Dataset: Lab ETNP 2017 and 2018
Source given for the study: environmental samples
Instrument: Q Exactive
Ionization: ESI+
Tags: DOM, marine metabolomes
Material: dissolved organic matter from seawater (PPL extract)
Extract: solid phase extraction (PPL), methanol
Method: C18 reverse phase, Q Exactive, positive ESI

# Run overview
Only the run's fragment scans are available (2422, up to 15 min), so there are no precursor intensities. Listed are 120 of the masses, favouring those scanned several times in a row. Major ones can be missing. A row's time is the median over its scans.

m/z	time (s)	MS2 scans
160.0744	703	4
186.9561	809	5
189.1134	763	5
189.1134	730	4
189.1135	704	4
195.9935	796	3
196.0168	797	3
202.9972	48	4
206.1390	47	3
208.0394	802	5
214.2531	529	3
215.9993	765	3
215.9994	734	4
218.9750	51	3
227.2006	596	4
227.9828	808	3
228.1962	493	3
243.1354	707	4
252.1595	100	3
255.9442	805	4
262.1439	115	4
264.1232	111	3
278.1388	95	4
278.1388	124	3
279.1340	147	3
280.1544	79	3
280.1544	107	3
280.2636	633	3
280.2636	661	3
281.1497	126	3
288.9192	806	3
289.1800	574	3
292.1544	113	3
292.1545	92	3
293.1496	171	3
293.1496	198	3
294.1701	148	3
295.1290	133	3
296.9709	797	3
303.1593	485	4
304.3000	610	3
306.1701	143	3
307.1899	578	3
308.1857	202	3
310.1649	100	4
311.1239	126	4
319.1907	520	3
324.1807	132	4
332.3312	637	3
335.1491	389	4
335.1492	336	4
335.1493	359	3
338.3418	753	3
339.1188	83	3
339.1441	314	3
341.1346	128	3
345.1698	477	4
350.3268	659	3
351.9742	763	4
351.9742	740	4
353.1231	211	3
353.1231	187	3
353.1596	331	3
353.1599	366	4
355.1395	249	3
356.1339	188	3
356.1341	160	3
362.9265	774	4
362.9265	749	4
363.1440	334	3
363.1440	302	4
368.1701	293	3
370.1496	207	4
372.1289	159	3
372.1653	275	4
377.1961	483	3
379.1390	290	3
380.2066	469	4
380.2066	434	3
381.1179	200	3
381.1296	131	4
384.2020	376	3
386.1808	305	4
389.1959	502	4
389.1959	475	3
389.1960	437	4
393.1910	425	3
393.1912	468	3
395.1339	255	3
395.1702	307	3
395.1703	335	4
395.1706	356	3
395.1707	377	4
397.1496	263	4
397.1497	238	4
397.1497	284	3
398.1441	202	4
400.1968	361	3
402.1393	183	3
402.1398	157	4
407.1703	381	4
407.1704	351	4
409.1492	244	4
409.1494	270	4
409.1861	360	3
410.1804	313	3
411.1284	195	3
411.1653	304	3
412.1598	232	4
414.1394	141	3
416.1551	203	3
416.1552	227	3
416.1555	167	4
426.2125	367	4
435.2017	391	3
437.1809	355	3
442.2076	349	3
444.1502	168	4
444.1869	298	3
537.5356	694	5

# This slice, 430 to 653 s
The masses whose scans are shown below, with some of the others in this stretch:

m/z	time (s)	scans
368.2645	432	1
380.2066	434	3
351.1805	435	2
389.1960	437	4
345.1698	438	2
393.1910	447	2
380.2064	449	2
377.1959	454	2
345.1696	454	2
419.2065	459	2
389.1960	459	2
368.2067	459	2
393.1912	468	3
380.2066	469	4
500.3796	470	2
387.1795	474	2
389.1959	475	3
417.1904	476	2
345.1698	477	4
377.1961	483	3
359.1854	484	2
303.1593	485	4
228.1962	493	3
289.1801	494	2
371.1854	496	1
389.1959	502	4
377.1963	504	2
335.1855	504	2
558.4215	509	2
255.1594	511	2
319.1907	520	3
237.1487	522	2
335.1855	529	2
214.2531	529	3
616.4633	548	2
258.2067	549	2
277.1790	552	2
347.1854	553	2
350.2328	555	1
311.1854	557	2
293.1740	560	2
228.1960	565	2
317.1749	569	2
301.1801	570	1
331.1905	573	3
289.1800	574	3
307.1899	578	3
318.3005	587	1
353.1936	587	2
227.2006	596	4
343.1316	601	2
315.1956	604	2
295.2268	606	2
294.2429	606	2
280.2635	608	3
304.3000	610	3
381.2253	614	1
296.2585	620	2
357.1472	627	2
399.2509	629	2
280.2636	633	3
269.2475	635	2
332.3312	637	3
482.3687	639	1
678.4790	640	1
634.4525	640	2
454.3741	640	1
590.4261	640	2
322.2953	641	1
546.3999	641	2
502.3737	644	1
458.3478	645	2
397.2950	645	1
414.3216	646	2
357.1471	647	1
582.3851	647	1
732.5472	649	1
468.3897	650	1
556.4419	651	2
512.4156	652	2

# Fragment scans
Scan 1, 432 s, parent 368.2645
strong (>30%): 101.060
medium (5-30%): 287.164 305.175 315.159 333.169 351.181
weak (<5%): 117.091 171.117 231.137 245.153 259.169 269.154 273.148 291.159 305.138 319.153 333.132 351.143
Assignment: C17H38NO7+; most likely C17H34O7 as [M+NH4]+. No structure assigned.
Peak assignments: m/z 101.060 C5H9O2+

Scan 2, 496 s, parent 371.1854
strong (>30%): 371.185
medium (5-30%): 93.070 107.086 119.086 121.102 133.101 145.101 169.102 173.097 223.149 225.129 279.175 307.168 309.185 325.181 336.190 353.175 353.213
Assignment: The ion is C22H27O5+.
Peak assignments: m/z 93.070 C7H9+; m/z 107.086 C8H11+; m/z 119.086 C9H11+; m/z 121.102 C9H13+; m/z 133.101 C10H13+; m/z 145.101 C11H13+; m/z 169.102 C13H13+; m/z 173.097 C12H13O+; m/z 223.149 C17H19+; m/z 279.175 C20H23O+ (C2H4O4 lost); m/z 309.185 C21H25O2+ (CH2O3 lost); m/z 325.181 C21H25O3+ (CH2O2 lost); m/z 353.175 C22H25O4+ (H2O lost); m/z 371.185 precursor

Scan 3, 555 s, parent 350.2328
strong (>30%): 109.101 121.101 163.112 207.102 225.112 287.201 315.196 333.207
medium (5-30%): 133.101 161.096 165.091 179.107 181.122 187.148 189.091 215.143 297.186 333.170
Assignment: C20H32NO4+; most likely C20H28O4 as [M+NH4]+. No structure assigned.
Peak assignments: m/z 109.101 C8H13+; m/z 121.101 C9H13+; m/z 133.101 C10H13+; m/z 161.096 C11H13O+; m/z 163.112 C11H15O+; m/z 165.091 C10H13O2+; m/z 179.107 C11H15O2+; m/z 181.122 C11H17O2+; m/z 187.148 C14H19+; m/z 189.091 C12H13O2+; m/z 207.102 C12H15O3+; m/z 215.143 C15H19O+; m/z 225.112 C12H17O4+; m/z 287.201 C19H27O2+ (CH5NO2 lost); m/z 297.186 C20H25O2+ (2 H2O + NH3 lost); m/z 315.196 C20H27O3+ (H2O + NH3 lost); m/z 333.207 C20H29O4+ (NH3 lost)

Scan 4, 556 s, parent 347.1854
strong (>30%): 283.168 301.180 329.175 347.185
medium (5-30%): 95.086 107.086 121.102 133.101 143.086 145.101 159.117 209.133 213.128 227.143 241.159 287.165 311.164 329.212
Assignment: The ion is C20H27O5+.
Peak assignments: m/z 95.086 C7H11+; m/z 107.086 C8H11+; m/z 121.102 C9H13+; m/z 133.101 C10H13+; m/z 143.086 C11H11+; m/z 145.101 C11H13+; m/z 159.117 C12H15+; m/z 209.133 C16H17+; m/z 213.128 C15H17O+; m/z 227.143 C16H19O+; m/z 241.159 C17H21O+; m/z 287.165 C18H23O3+ (C2H4O2 lost); m/z 301.180 C19H25O3+ (CH2O2 lost); m/z 311.164 C20H23O3+ (2 H2O lost); m/z 329.175 C20H25O4+ (H2O lost); m/z 347.185 precursor

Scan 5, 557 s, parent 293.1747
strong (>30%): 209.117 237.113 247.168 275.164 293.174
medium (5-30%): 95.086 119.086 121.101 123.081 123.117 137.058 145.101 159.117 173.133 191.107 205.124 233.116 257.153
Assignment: The ion is C17H25O4+.
Peak assignments: m/z 95.086 C7H11+; m/z 119.086 C9H11+; m/z 121.101 C9H13+; m/z 123.081 C8H11O+; m/z 123.117 C9H15+; m/z 145.101 C11H13+; m/z 159.117 C12H15+; m/z 173.133 C13H17+; m/z 191.107 C12H15O2+; m/z 209.117 C12H17O3+ (C5H8O lost); m/z 237.113 C13H17O4+ (C4H8 lost); m/z 257.153 C17H21O2+ (2 H2O lost); m/z 275.164 C17H23O3+ (H2O lost); m/z 293.174 precursor

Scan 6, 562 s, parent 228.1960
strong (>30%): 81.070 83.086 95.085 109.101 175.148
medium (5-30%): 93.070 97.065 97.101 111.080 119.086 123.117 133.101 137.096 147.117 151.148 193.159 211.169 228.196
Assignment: The ion is C13H26NO2+. Class: Fatty Acyls.
Peak assignments: m/z 81.070 C6H9+; m/z 83.086 C6H11+; m/z 93.070 C7H9+; m/z 95.085 C7H11+; m/z 97.065 C6H9O+; m/z 97.101 C7H13+; m/z 109.101 C8H13+; m/z 111.080 C7H11O+; m/z 119.086 C9H11+; m/z 123.117 C9H15+; m/z 133.101 C10H13+; m/z 147.117 C11H15+; m/z 151.148 C11H19+ (C2H7NO2 lost); m/z 175.148 C13H19+ (2 H2O + NH3 lost); m/z 193.159 C13H21O+ (H2O + NH3 lost); m/z 211.169 C13H23O2+ (NH3 lost); m/z 228.196 precursor

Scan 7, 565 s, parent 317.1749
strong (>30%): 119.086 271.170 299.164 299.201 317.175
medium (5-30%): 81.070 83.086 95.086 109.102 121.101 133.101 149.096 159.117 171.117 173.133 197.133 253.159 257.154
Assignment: The ion is C19H25O4+.
Peak assignments: m/z 81.070 C6H9+; m/z 83.086 C6H11+; m/z 95.086 C7H11+; m/z 109.102 C8H13+; m/z 119.086 C9H11+; m/z 121.101 C9H13+; m/z 133.101 C10H13+; m/z 149.096 C10H13O+; m/z 159.117 C12H15+; m/z 171.117 C13H15+; m/z 173.133 C13H17+; m/z 197.133 C15H17+; m/z 253.159 C18H21O+ (CH2O2 + H2O lost); m/z 257.154 C17H21O2+ (C2H4O2 lost); m/z 271.170 C18H23O2+ (CH2O2 lost); m/z 299.164 C19H23O3+ (H2O lost); m/z 317.175 precursor

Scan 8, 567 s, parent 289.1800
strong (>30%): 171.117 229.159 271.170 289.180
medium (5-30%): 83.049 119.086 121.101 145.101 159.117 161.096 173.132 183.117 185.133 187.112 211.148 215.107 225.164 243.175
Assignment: The ion is C18H25O3+.
Peak assignments: m/z 83.049 C5H7O+; m/z 119.086 C9H11+; m/z 121.101 C9H13+; m/z 145.101 C11H13+; m/z 159.117 C12H15+; m/z 161.096 C11H13O+; m/z 171.117 C13H15+; m/z 173.132 C13H17+; m/z 183.117 C14H15+; m/z 185.133 C14H17+; m/z 187.112 C13H15O+; m/z 211.148 C16H19+ (C2H6O3 lost); m/z 215.107 C14H15O2+ (C4H10O lost); m/z 225.164 C17H21+ (CH2O2 + H2O lost); m/z 229.159 C16H21O+ (C2H4O2 lost); m/z 243.175 C17H23O+ (CH2O2 lost); m/z 271.170 C18H23O2+ (H2O lost); m/z 289.180 precursor

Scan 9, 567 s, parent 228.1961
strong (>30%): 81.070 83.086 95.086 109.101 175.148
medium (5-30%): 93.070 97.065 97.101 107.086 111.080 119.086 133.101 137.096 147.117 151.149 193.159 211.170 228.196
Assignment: The ion is C13H26NO2+. Class: Fatty Acyls.
Peak assignments: m/z 81.070 C6H9+; m/z 83.086 C6H11+; m/z 93.070 C7H9+; m/z 95.086 C7H11+; m/z 97.065 C6H9O+; m/z 97.101 C7H13+; m/z 107.086 C8H11+; m/z 109.101 C8H13+; m/z 111.080 C7H11O+; m/z 119.086 C9H11+; m/z 133.101 C10H13+; m/z 147.117 C11H15+; m/z 151.149 C11H19+ (C2H7NO2 lost); m/z 175.148 C13H19+ (2 H2O + NH3 lost); m/z 193.159 C13H21O+ (H2O + NH3 lost); m/z 211.170 C13H23O2+ (NH3 lost); m/z 228.196 precursor

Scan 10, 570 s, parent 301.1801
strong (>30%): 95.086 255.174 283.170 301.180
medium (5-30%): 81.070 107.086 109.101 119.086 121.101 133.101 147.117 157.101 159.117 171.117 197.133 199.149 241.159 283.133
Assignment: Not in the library, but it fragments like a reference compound (CC1=C2CCC(C)C3(COC(c4ccoc4)C3=O)C2CC(=O)C1) offset by -13.9793 = +H2 -O. Likely C19H24O3, observed as [M+H]+. The formula is firmer than the structure.
Peak assignments: m/z 81.070 C6H9+; m/z 95.086 C7H11+; m/z 107.086 C8H11+; m/z 109.101 C8H13+; m/z 119.086 C9H11+; m/z 121.101 C9H13+; m/z 133.101 C10H13+; m/z 147.117 C11H15+; m/z 157.101 C12H13+; m/z 159.117 C12H15+; m/z 171.117 C13H15+; m/z 197.133 C15H17+; m/z 199.149 C15H19+; m/z 241.159 C17H21O+ (C2H4O2 lost); m/z 255.174 C18H23O+ (CH2O2 lost); m/z 283.170 C19H23O2+ (H2O lost); m/z 301.180 precursor

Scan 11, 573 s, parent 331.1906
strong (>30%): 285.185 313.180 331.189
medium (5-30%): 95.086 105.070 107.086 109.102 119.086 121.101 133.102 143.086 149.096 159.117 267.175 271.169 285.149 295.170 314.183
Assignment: The ion is C20H27O4+.
Peak assignments: m/z 95.086 C7H11+; m/z 105.070 C8H9+; m/z 107.086 C8H11+; m/z 109.102 C8H13+; m/z 119.086 C9H11+; m/z 121.101 C9H13+; m/z 133.102 C10H13+; m/z 143.086 C11H11+; m/z 149.096 C10H13O+; m/z 159.117 C12H15+; m/z 267.175 C19H23O+ (CH2O2 + H2O lost); m/z 271.169 C18H23O2+ (C2H4O2 lost); m/z 285.149 C18H21O3+ (C2H6O lost); m/z 285.185 C19H25O2+ (CH2O2 lost); m/z 295.170 C20H23O2+ (2 H2O lost); m/z 313.180 C20H25O3+ (H2O lost); m/z 331.189 precursor

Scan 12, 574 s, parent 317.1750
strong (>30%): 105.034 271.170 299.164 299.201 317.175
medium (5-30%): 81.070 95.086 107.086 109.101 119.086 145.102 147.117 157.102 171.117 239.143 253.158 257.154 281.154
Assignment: The ion is C19H25O4+.
Peak assignments: m/z 81.070 C6H9+; m/z 95.086 C7H11+; m/z 105.034 C7H5O+; m/z 107.086 C8H11+; m/z 109.101 C8H13+; m/z 119.086 C9H11+; m/z 145.102 C11H13+; m/z 147.117 C11H15+; m/z 157.102 C12H13+; m/z 171.117 C13H15+; m/z 239.143 C17H19O+ (C2H6O3 lost); m/z 253.158 C18H21O+ (CH2O2 + H2O lost); m/z 257.154 C17H21O2+ (C2H4O2 lost); m/z 271.170 C18H23O2+ (CH2O2 lost); m/z 281.154 C19H21O2+ (2 H2O lost); m/z 299.164 C19H23O3+ (H2O lost); m/z 317.175 precursor

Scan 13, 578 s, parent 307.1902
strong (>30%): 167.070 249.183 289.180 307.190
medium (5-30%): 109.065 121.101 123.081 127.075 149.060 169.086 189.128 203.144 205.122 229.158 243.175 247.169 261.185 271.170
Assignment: The ion is C18H27O4+.
Peak assignments: m/z 109.065 C7H9O+; m/z 121.101 C9H13+; m/z 123.081 C8H11O+; m/z 127.075 C7H11O2+; m/z 149.060 C9H9O2+; m/z 167.070 C9H11O3+; m/z 169.086 C9H13O3+; m/z 189.128 C13H17O+; m/z 203.144 C14H19O+; m/z 205.122 C13H17O2+; m/z 229.158 C16H21O+ (C2H6O3 lost); m/z 243.175 C17H23O+ (CH2O2 + H2O lost); m/z 247.169 C16H23O2+ (C2H4O2 lost); m/z 261.185 C17H25O2+ (CH2O2 lost); m/z 271.170 C18H23O2+ (2 H2O lost); m/z 289.180 C18H25O3+ (H2O lost); m/z 307.190 precursor

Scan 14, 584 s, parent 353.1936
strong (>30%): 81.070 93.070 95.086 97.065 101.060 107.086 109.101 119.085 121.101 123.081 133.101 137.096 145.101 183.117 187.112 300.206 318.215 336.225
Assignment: C17H30NaO6+; most likely C17H30O6 as [M+Na]+. No structure assigned. Another ion of the same compound would help confirm this.
Peak assignments: m/z 81.070 C6H9+; m/z 93.070 C7H9+; m/z 95.086 C7H11+; m/z 97.065 C6H9O+; m/z 101.060 C5H9O2+; m/z 107.086 C8H11+; m/z 109.101 C8H13+; m/z 119.085 C9H11+; m/z 121.101 C9H13+; m/z 123.081 C8H11O+; m/z 133.101 C10H13+; m/z 137.096 C9H13O+; m/z 145.101 C11H13+; m/z 183.117 C14H15+; m/z 187.112 C13H15O+

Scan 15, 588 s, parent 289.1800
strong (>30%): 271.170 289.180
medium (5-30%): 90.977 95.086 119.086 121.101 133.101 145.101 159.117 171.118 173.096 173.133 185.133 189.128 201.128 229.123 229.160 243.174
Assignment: The ion is C18H25O3+.
Peak assignments: m/z 95.086 C7H11+; m/z 119.086 C9H11+; m/z 121.101 C9H13+; m/z 133.101 C10H13+; m/z 145.101 C11H13+; m/z 159.117 C12H15+; m/z 171.118 C13H15+; m/z 173.096 C12H13O+; m/z 173.133 C13H17+; m/z 185.133 C14H17+; m/z 189.128 C13H17O+; m/z 201.128 C14H17O+ (C4H8O2 lost); m/z 229.123 C15H17O2+ (C3H8O lost); m/z 229.160 C16H21O+ (C2H4O2 lost); m/z 243.174 C17H23O+ (CH2O2 lost); m/z 271.170 C18H23O2+ (H2O lost); m/z 289.180 precursor

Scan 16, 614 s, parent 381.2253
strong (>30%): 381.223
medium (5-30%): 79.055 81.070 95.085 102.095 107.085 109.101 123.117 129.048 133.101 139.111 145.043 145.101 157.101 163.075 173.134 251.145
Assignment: C19H34NaO6+; most likely C19H34O6 as [M+Na]+. No structure assigned. Class: Fatty Acyls. Another ion of the same compound would help confirm this.
Peak assignments: m/z 79.055 C6H7+; m/z 81.070 C6H9+; m/z 95.085 C7H11+; m/z 107.085 C8H11+; m/z 109.101 C8H13+; m/z 123.117 C9H15+; m/z 133.101 C10H13+; m/z 139.111 C9H15O+; m/z 145.101 C11H13+; m/z 157.101 C12H13+; m/z 163.075 C10H11O2+; m/z 381.223 precursor

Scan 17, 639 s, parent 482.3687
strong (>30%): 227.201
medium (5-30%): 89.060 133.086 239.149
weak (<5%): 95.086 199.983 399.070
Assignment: [M+NH4]+ of C24H48O8; a weak lead is CCCCCCCCCCCC(=O)OCCOCCOCCOCCOCCOCCO or something close to it. Class: Fatty Acyls.
Peak assignments: m/z 89.060 C4H9O2+; m/z 133.086 C6H13O3+; m/z 227.201 C14H27O2+; m/z 239.149 C10H23O6+

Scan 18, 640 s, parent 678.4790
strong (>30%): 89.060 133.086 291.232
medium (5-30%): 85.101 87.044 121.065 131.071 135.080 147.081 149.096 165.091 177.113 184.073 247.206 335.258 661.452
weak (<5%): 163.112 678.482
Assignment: [M+NH4]+ of C35H64O11; a weak lead is CCCCCCCCCc1ccc(OCCOCCOCCOCCOCCOCCOCCOCCOCCOCCO)cc1 or something close to it. Class: Phenol ethers.
Peak assignments: m/z 85.101 C6H13+; m/z 87.044 C4H7O2+; m/z 89.060 C4H9O2+; m/z 121.065 C8H9O+; m/z 131.071 C6H11O3+; m/z 133.086 C6H13O3+; m/z 135.080 C9H11O+; m/z 147.081 C10H11O+; m/z 149.096 C10H13O+; m/z 163.112 C11H15O+; m/z 165.091 C10H13O2+; m/z 177.113 C8H17O4+; m/z 247.206 C17H27O+; m/z 291.232 C19H31O2+; m/z 335.258 C21H35O3+; m/z 661.452 C35H65O11+ (NH3 lost); m/z 678.482 precursor
Possible structures for C35H64O11 [M+NH4]+ (probability): CCCCCCCCCc1ccc(OCCOCCOCCOCCOCCOCCOCCOCCOCCOCCO)cc1 18%; CCCCCCC(C)(C)c1ccc(OCCOCCOCCOCCOCCOCCOCCOCCOCCOCCO)cc1 14%; CC(C)CC(C)CC(C)c1ccc(OCCOCCOCCOCCOCCOCCOCCOCCOCCOCCO)cc1 6%; not listed 62%

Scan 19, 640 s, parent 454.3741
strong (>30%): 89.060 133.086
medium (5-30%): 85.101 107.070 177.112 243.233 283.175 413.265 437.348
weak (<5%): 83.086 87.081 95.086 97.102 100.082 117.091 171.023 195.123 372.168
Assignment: [M+NH4]+ of C23H48O7; a weak lead is CCCCCCCCCCCOCCOCCOCCOCCOCCOCCO or something close to it.
Peak assignments: m/z 83.086 C6H11+; m/z 85.101 C6H13+; m/z 89.060 C4H9O2+; m/z 95.086 C7H11+; m/z 107.070 C4H11O3+; m/z 117.091 C6H13O2+; m/z 133.086 C6H13O3+; m/z 177.112 C8H17O4+; m/z 195.123 C8H19O5+; m/z 283.175 C12H27O7+; m/z 437.348 C23H49O7+ (NH3 lost)

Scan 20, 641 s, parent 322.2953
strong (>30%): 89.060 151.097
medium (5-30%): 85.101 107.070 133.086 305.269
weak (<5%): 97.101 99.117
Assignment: [M+NH4]+ of C17H36O4; a weak lead is 2-[2-(2-undecoxyethoxy)ethoxy]ethanol, CCCCCCCCCCCOCCOCCOCCO or something close to it. Class: Organooxygen compounds.
Peak assignments: m/z 85.101 C6H13+; m/z 107.070 C4H11O3+; m/z 151.097 C6H15O4+; m/z 305.269 C17H37O4+ (NH3 lost)

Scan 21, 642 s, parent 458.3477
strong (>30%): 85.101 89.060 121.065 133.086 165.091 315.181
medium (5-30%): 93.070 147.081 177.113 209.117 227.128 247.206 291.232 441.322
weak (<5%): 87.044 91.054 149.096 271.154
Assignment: C25H48NO6+; most likely C25H44O6 as [M+NH4]+. No structure assigned. Class: Benzene and substituted derivatives.
Peak assignments: m/z 85.101 C6H13+; m/z 87.044 C4H7O2+; m/z 91.054 C7H7+; m/z 93.070 C7H9+; m/z 121.065 C8H9O+; m/z 147.081 C10H11O+; m/z 165.091 C10H13O2+; m/z 209.117 C12H17O3+; m/z 227.128 C12H19O4+; m/z 247.206 C17H27O+; m/z 271.154 C14H23O5+; m/z 315.181 C16H27O6+; m/z 441.322 C25H45O6+ (NH3 lost)
Possible structures for C25H44O6 [M+NH4]+ (probability): CCCCCCC(C)(C)c1ccc(OCCOCCOCCOCCOCCO)cc1 28%; CCCCCCCCCc1ccc(OCCOCCOCCOCCOCCO)cc1 14%; not listed 58%

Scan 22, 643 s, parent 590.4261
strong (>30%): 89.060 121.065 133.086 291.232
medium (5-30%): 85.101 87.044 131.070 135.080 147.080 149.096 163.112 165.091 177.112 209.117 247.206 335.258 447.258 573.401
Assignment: [M+NH4]+ of C31H56O9; a weak lead is CCCCCCCCCc1ccc(OCCOCCOCCOCCOCCOCCOCCOCCO)cc1 or something close to it. Class: Phenol ethers.
Peak assignments: m/z 85.101 C6H13+; m/z 87.044 C4H7O2+; m/z 121.065 C8H9O+; m/z 131.070 C6H11O3+; m/z 135.080 C9H11O+; m/z 147.080 C10H11O+; m/z 149.096 C10H13O+; m/z 163.112 C11H15O+; m/z 165.091 C10H13O2+; m/z 209.117 C12H17O3+; m/z 247.206 C17H27O+; m/z 291.232 C19H31O2+; m/z 447.258 C22H39O9+; m/z 573.401 C31H57O9+ (NH3 lost)
Possible structures for C31H56O9 [M+NH4]+ (probability): CCCCCCCCCc1ccc(OCCOCCOCCOCCOCCOCCOCCOCCO)cc1 30%; CCCCCCC(C)(C)c1ccc(OCCOCCOCCOCCOCCOCCOCCOCCO)cc1 20%; not listed 50%

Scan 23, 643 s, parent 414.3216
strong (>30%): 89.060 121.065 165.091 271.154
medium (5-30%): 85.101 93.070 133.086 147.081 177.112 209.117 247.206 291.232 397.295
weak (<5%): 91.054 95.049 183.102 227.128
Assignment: C23H44NO5+; most likely C23H40O5 as [M+NH4]+. No structure assigned.
Peak assignments: m/z 85.101 C6H13+; m/z 93.070 C7H9+; m/z 121.065 C8H9O+; m/z 147.081 C10H11O+; m/z 165.091 C10H13O2+; m/z 183.102 C10H15O3+; m/z 209.117 C12H17O3+; m/z 271.154 C14H23O5+; m/z 397.295 C23H41O5+ (NH3 lost)

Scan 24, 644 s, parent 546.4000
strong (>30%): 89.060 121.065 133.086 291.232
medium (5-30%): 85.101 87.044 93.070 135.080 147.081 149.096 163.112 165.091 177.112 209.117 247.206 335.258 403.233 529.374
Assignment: [M+NH4]+ of C29H52O8; a weak lead is CCCCCCCCCc1ccc(OCCOCCOCCOCCOCCOCCOCCO)cc1 or something close to it. Class: Benzene and substituted derivatives.
Peak assignments: m/z 85.101 C6H13+; m/z 87.044 C4H7O2+; m/z 93.070 C7H9+; m/z 121.065 C8H9O+; m/z 135.080 C9H11O+; m/z 147.081 C10H11O+; m/z 149.096 C10H13O+; m/z 163.112 C11H15O+; m/z 165.091 C10H13O2+; m/z 209.117 C12H17O3+; m/z 247.206 C17H27O+; m/z 291.232 C19H31O2+; m/z 403.233 C20H35O8+; m/z 529.374 C29H53O8+ (NH3 lost)
Possible structures for C29H52O8 [M+NH4]+ (probability): CCCCCCCCCc1ccc(OCCOCCOCCOCCOCCOCCOCCO)cc1 22%; CCCCCCC(C)(C)c1ccc(OCCOCCOCCOCCOCCOCCOCCO)cc1 18%; not listed 60%

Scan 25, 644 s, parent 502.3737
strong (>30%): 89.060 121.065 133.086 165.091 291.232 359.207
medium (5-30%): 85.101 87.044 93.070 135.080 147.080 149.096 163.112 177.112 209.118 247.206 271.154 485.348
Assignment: C27H52NO7+; most likely C27H48O7 as [M+NH4]+. No structure assigned. Class: Benzene and substituted derivatives.
Peak assignments: m/z 85.101 C6H13+; m/z 87.044 C4H7O2+; m/z 93.070 C7H9+; m/z 121.065 C8H9O+; m/z 135.080 C9H11O+; m/z 147.080 C10H11O+; m/z 149.096 C10H13O+; m/z 163.112 C11H15O+; m/z 165.091 C10H13O2+; m/z 209.118 C12H17O3+; m/z 247.206 C17H27O+; m/z 271.154 C14H23O5+; m/z 359.207 C18H31O7+; m/z 485.348 C27H49O7+ (NH3 lost)
Possible structures for C27H48O7 [M+NH4]+ (probability): CCCCCCC(C)(C)c1ccc(OCCOCCOCCOCCOCCOCCO)cc1 21%; CCCCCCCCCc1ccc(OCCOCCOCCOCCOCCOCCO)cc1 14%; not listed 65%

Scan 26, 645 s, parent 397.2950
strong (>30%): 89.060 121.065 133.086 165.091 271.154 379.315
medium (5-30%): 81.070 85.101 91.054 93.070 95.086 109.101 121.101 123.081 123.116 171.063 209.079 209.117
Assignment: Elutes with scan 23, and together they fit one molecule, C23H40O5, as [M+NH4]+ there and [M+H]+ here. So this ion is probably C23H41O5+.
Peak assignments: m/z 81.070 C6H9+; m/z 85.101 C6H13+; m/z 91.054 C7H7+; m/z 93.070 C7H9+; m/z 95.086 C7H11+; m/z 109.101 C8H13+; m/z 121.065 C8H9O+; m/z 121.101 C9H13+; m/z 123.081 C8H11O+; m/z 123.116 C9H15+; m/z 165.091 C10H13O2+; m/z 209.117 C12H17O3+; m/z 271.154 C14H23O5+
Possible structures for C23H40O5 [M+H]+ (probability): CCCCCCC(C)(C)c1ccc(OCCOCCOCCOCCO)cc1 25%; nonoxynol 4, CCCCCCCCCc1ccc(OCCOCCOCCOCCO)cc1 19%; not listed 56%

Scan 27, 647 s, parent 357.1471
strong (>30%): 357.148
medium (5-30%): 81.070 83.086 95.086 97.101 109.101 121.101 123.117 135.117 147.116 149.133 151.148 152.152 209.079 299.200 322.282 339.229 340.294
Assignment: By mass alone: 149.133 C11H17+, 147.116 C11H15+, 135.117 C10H15+, 123.117 C9H15+, 121.101 C9H13+, 109.101 C8H13+, 97.101 C7H13+, 95.086 C7H11+, 83.086 C6H11+, 81.070 C6H9+.

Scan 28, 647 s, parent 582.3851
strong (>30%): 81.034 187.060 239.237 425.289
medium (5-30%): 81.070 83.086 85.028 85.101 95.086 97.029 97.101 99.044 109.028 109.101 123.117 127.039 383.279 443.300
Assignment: [M+NH4]+ of C28H52O11; a weak lead is CCCCCCCCCCCCCCCC(=O)OC1C(O)C(COC(C)=O)OC(OCC(O)C(O)CO)C1O or something close to it. Class: Saccharolipids.
Peak assignments: m/z 81.034 C5H5O+; m/z 81.070 C6H9+; m/z 83.086 C6H11+; m/z 85.028 C4H5O2+; m/z 85.101 C6H13+; m/z 95.086 C7H11+; m/z 97.029 C5H5O2+; m/z 97.101 C7H13+; m/z 99.044 C5H7O2+; m/z 109.028 C6H5O2+; m/z 109.101 C8H13+; m/z 123.117 C9H15+; m/z 127.039 C6H7O3+; m/z 187.060 C8H11O5+; m/z 239.237 C16H31O+

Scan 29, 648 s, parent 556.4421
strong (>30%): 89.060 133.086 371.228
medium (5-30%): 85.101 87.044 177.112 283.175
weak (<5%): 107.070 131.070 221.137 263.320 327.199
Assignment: Likely Octaethylene glycol monododecyl ether, CCCCCCCCCCCCOCCOCCOCCOCCOCCOCCOCCOCCO or a close isomer (C28H58O9, [M+NH4]+). Class: Organooxygen compounds.
Peak assignments: m/z 85.101 C6H13+; m/z 87.044 C4H7O2+; m/z 89.060 C4H9O2+; m/z 133.086 C6H13O3+; m/z 177.112 C8H17O4+; m/z 283.175 C12H27O7+; m/z 371.228 C16H35O9+

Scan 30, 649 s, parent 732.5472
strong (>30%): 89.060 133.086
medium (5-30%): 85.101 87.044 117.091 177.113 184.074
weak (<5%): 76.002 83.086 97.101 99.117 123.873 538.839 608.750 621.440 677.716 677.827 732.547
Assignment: [M+NH4]+ of C36H74O13; a weak lead is CCCCCCCCCCCCOCCOCCOCCOCCOCCOCCOCCOCCOCCOCCOCCOCCO or something close to it.
Peak assignments: m/z 85.101 C6H13+; m/z 87.044 C4H7O2+; m/z 89.060 C4H9O2+; m/z 97.101 C7H13+; m/z 99.117 C7H15+; m/z 117.091 C6H13O2+; m/z 133.086 C6H13O3+; m/z 177.113 C8H17O4+; m/z 732.547 precursor

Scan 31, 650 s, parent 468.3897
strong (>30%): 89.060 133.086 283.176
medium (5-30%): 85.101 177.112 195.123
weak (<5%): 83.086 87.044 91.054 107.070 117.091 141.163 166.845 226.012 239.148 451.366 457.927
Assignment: C24H54NO7+; most likely C24H50O7 as [M+NH4]+. No structure assigned.
Peak assignments: m/z 85.101 C6H13+; m/z 195.123 C8H19O5+; m/z 283.176 C12H27O7+
Possible structures for C24H50O7 [M+NH4]+ (probability): Hexaethylene glycol monododecyl ether, CCCCCCCCCCCCOCCOCCOCCOCCOCCOCCO 38%; CCCCCCCCCCC(C)OCCOCCOCCOCCOCCOCCO (in silico) 5%; not listed 57%

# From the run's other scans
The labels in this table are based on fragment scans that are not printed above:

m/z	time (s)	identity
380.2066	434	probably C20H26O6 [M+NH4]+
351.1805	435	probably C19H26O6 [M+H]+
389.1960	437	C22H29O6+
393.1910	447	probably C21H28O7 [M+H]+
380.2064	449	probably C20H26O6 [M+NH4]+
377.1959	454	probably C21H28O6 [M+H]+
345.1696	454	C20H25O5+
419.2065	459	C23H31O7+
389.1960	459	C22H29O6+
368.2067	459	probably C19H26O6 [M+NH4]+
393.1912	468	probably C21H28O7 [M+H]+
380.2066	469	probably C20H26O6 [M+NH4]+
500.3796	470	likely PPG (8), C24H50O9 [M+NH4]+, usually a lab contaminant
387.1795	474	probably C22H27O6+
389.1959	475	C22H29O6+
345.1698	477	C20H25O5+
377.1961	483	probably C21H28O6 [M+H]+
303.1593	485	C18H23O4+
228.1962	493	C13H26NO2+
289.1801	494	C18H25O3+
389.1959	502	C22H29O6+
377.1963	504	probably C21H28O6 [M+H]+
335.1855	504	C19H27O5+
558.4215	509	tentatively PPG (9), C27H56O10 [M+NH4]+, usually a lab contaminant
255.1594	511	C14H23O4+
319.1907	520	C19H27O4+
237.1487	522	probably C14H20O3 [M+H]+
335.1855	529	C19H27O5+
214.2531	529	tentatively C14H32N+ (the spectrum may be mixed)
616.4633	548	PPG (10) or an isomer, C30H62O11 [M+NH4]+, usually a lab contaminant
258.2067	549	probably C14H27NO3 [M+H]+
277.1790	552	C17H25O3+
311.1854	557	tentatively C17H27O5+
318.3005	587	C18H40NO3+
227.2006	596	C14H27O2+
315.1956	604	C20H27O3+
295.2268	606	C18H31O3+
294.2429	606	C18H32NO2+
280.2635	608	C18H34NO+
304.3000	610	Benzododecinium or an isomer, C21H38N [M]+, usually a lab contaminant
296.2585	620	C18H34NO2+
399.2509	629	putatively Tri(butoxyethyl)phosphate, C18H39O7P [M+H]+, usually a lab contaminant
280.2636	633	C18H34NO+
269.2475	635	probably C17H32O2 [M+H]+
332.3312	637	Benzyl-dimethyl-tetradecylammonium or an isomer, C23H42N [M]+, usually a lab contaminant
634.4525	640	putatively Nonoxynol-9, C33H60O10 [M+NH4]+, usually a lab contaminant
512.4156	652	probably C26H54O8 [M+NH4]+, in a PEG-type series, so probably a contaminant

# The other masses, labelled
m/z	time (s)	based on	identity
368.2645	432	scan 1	probably C17H34O7 [M+NH4]+
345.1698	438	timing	probably [M+H-H2O]+ of the molecule that gives 380.2066 (C20H26O6)
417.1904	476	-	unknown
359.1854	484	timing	probably [M+H-H2O]+ of the molecule that gives 377.1961 (C21H28O6)
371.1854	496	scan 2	C22H27O5+
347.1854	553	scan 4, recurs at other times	C20H27O5+ (perhaps background, or a peak's tail)
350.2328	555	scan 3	probably C20H28O4 [M+NH4]+
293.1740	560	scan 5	C17H25O4+
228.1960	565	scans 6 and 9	C13H26NO2+
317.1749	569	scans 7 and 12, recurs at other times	C19H25O4+ (perhaps background, or a peak's tail)
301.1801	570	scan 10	probably C19H24O3 [M+H]+
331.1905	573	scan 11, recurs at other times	C20H27O4+ (perhaps background, or a peak's tail)
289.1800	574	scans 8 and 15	C18H25O3+
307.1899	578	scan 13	C18H27O4+
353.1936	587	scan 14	probably C17H30O6 [M+Na]+
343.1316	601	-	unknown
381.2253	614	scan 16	probably C19H34O6 [M+Na]+
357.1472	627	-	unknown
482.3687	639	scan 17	tentatively CCCCCCCCCCCC(=O)OCCOCCOCCOCCOCCOCCO or an isomer, C24H48O8 [M+NH4]+, usually a lab contaminant
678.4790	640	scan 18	tentatively CCCCCCCCCc1ccc(OCCOCCOCCOCCOCCOCCOCCOCCOCCOCCO)cc1 or an isomer, C35H64O11 [M+NH4]+, usually a lab contaminant
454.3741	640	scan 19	tentatively CCCCCCCCCCCOCCOCCOCCOCCOCCOCCO or an isomer, C23H48O7 [M+NH4]+, usually a lab contaminant
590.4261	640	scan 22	tentatively CCCCCCCCCc1ccc(OCCOCCOCCOCCOCCOCCOCCOCCO)cc1 or an isomer, C31H56O9 [M+NH4]+, usually a lab contaminant
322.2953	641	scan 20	tentatively 2-[2-(2-undecoxyethoxy)ethoxy]ethanol or an isomer, C17H36O4 [M+NH4]+, usually a lab contaminant
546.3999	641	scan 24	tentatively CCCCCCCCCc1ccc(OCCOCCOCCOCCOCCOCCOCCO)cc1 or an isomer, C29H52O8 [M+NH4]+, usually a lab contaminant
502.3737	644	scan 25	probably C27H48O7 [M+NH4]+, in a PEG-type series, so probably a contaminant
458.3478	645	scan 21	probably C25H44O6 [M+NH4]+, in a PEG-type series, so probably a contaminant
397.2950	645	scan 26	probably C23H40O5 [M+H]+
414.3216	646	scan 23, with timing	probably [M+NH4]+ of the molecule that gives 397.2950 (C23H40O5)
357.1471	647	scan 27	unknown
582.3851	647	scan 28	tentatively CCCCCCCCCCCCCCCC(=O)OC1C(O)C(COC(C)=O)OC(OCC(O)C(O)CO)C1O or an isomer, C28H52O11 [M+NH4]+
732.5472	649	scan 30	tentatively CCCCCCCCCCCCOCCOCCOCCOCCOCCOCCOCCOCCOCCOCCOCCOCCO or an isomer, C36H74O13 [M+NH4]+, usually a lab contaminant
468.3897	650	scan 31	probably C24H50O7 [M+NH4]+, in a PEG-type series, so probably a contaminant
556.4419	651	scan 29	likely Octaethylene glycol monododecyl ether or an isomer, C28H58O9 [M+NH4]+, usually a lab contaminant

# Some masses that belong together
- At 434 s, 2 masses probably come from one molecule, C20H26O6: 380.2066 [M+NH4]+ and 345.1698 [M+H-H2O]+.
- At 483 s, 2 masses probably come from one molecule, C21H28O6: 377.1961 [M+H]+ and 359.1854 [M+H-H2O]+.
- At 645 s, 2 masses probably come from one molecule, C23H40O5: 397.2950 [M+H]+ and 414.3216 [M+NH4]+.